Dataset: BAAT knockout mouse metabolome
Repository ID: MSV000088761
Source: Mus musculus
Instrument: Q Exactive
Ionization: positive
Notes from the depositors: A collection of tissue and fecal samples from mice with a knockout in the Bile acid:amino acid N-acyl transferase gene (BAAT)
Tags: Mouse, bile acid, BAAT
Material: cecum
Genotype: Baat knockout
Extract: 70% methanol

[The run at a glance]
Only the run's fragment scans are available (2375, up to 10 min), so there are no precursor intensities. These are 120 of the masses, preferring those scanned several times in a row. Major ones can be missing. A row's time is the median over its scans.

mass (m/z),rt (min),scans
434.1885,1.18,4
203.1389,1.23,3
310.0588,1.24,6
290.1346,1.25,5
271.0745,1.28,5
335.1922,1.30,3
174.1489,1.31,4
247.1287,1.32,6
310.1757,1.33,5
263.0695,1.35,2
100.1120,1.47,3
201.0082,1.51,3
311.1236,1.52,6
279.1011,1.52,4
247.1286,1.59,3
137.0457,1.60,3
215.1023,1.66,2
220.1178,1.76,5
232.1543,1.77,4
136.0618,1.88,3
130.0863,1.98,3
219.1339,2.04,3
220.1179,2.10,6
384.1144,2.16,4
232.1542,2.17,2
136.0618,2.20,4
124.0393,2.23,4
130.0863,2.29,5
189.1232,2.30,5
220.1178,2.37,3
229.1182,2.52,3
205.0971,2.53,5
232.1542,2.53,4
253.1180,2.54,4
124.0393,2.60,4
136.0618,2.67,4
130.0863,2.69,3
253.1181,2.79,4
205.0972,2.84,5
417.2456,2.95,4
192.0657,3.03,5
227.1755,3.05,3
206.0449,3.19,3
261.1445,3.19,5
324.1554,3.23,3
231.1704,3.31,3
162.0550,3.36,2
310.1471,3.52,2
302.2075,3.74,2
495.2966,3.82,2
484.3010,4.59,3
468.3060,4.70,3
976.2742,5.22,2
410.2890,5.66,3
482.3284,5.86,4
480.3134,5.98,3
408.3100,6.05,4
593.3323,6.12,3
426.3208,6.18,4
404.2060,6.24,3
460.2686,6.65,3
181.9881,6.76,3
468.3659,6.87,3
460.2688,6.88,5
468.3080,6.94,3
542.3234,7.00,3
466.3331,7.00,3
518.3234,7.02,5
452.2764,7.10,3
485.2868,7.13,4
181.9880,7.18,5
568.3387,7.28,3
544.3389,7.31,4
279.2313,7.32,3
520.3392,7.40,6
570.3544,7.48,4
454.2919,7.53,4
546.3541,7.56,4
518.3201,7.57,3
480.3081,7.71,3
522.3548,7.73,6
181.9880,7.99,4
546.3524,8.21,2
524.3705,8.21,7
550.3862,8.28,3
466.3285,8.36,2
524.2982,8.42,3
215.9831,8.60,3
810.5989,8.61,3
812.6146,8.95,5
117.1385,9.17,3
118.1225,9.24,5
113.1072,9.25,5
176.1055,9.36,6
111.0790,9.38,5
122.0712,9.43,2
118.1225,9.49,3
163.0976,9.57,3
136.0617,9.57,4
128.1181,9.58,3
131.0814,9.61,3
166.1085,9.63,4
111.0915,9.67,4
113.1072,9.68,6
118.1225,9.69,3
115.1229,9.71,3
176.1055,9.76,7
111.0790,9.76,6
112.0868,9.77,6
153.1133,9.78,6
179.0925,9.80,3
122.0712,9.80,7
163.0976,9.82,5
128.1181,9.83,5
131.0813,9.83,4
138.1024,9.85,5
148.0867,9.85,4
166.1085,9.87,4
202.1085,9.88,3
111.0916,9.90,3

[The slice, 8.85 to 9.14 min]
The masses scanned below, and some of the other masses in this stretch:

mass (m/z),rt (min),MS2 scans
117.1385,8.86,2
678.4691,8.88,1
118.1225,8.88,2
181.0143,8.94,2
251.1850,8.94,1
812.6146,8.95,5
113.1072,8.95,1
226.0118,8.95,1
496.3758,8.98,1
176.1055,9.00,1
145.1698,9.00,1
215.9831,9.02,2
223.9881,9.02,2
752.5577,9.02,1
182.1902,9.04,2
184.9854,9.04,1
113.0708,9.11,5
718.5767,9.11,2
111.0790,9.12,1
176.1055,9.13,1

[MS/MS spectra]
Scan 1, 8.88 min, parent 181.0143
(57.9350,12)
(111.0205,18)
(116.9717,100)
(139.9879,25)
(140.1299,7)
Reads as inorganic or metal-containing ion. Confidence 0.80.

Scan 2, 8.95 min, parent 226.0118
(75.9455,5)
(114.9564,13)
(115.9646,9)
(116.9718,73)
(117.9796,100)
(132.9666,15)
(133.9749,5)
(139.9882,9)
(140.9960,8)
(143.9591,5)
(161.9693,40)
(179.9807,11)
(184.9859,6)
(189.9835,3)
Reads as inorganic or metal-containing ion. Confidence 0.80.

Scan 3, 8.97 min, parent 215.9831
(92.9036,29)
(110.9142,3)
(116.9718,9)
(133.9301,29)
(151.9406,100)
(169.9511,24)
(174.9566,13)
Reads as inorganic or metal-containing ion. Confidence 0.80.

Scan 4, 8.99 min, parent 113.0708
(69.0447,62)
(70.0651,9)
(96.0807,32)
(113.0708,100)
C5H9N2O+; most likely C5H8N2O as [M+H]+. No structure assigned. Confidence 0.81.
Candidates for C5H8N2O [M+H]+, with the chance of each: OCCn1ccnc1, p=0.28 | other, p=0.72
Peak formulas, by exact mass: 69.0447 = C3H5N2+ loss of C2H4O | 70.0651 = C4H8N+ loss of HNCO | 113.0708 = C5H9N2O+ (precursor)

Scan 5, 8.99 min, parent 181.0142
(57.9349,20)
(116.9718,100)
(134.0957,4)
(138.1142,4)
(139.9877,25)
Reads as inorganic or metal-containing ion. Confidence 0.80.

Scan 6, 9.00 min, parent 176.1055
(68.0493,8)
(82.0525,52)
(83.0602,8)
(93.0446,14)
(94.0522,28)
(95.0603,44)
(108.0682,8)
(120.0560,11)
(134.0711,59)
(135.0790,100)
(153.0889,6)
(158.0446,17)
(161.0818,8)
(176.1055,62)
Fragments with one fitting formula: 161.0818 C8H9N4+, 134.0711 C7H8N3+, 68.0493 C4H6N+. Formula: undetermined. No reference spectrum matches.

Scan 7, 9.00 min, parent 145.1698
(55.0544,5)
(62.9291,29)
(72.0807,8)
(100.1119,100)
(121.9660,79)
C8H21N2+; most likely C8H20N2 as [M+H]+. No structure assigned. Much of the strong signal is not assigned to this ion.

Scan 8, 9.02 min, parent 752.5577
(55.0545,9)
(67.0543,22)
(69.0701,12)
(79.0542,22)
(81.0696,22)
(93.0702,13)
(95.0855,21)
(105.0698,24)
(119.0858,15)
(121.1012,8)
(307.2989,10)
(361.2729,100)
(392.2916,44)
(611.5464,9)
Tentatively the lipid PE O-38:5 (C43H78NO7P, [M+H]+). Confidence 0.52.
Peak formulas, by exact mass: 55.0545 = C4H7+ | 67.0543 = C5H7+ | 69.0701 = C5H9+ | 79.0542 = C6H7+ | 81.0696 = C6H9+ | 93.0702 = C7H9+ | 95.0855 = C7H11+ | 105.0698 = C8H9+ | 119.0858 = C9H11+ | 121.1012 = C9H13+ | 307.2989 = C21H39O+ | 361.2729 = C23H37O3+ | 392.2916 = C20H43NO4P+

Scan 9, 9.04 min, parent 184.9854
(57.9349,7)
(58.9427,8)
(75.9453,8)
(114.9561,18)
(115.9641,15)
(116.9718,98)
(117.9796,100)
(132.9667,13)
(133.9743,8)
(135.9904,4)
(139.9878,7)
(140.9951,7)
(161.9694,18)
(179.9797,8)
Reads as inorganic or metal-containing ion. Confidence 0.80.

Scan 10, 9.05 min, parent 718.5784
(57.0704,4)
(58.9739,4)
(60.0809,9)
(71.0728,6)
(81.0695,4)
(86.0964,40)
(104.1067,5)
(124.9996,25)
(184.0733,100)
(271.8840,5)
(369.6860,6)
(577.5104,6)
Fragments with one fitting formula: 86.0964 C5H12N+, 60.0809 C3H10N+. Formula: undetermined. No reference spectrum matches.

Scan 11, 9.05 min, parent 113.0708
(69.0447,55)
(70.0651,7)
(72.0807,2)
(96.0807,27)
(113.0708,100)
Likely OCCn1ccnc1 (C5H8N2O, [M+H]+). Confidence 0.75. Class: Azoles.
Candidates for C5H8N2O [M+H]+, with the chance of each: OCCn1ccnc1, p=0.75 | other, p=0.25
Peak formulas, by exact mass: 69.0447 = C3H5N2+ loss of C2H4O | 70.0651 = C4H8N+ loss of HNCO | 113.0708 = C5H9N2O+ (precursor)

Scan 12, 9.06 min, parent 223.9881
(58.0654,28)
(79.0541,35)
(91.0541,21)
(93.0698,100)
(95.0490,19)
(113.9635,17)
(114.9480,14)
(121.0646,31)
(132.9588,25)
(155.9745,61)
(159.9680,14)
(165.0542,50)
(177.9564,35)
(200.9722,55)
Reads as inorganic or metal-containing ion. Confidence 0.80.

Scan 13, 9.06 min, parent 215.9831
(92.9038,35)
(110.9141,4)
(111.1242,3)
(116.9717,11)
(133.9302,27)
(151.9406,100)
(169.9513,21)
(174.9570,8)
Reads as inorganic or metal-containing ion. Confidence 0.80.

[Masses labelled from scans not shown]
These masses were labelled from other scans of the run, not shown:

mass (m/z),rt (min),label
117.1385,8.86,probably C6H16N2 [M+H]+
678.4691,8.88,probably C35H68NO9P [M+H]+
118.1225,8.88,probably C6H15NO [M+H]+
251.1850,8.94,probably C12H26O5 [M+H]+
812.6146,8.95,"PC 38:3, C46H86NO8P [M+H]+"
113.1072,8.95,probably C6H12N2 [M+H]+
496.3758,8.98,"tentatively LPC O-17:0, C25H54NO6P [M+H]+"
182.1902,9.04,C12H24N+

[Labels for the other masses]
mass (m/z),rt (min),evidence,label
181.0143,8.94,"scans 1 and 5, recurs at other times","probably an inorganic or metal-containing ion (perhaps background, or a peak's tail)"
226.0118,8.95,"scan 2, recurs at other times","probably an inorganic or metal-containing ion (perhaps background, or a peak's tail)"
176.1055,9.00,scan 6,unknown
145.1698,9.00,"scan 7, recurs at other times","probably C8H20N2 [M+H]+ (the spectrum may be mixed) (perhaps background, or a peak's tail)"
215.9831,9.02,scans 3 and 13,probably an inorganic or metal-containing ion
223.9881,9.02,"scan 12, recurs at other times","probably an inorganic or metal-containing ion (perhaps background, or a peak's tail)"
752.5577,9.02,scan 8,"tentatively PE O-38:5, C43H78NO7P [M+H]+"
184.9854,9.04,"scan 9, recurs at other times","probably an inorganic or metal-containing ion (perhaps background, or a peak's tail)"
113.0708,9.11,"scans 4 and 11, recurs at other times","likely OCCn1ccnc1, C5H8N2O [M+H]+ (perhaps background, or a peak's tail)"
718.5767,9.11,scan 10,unknown
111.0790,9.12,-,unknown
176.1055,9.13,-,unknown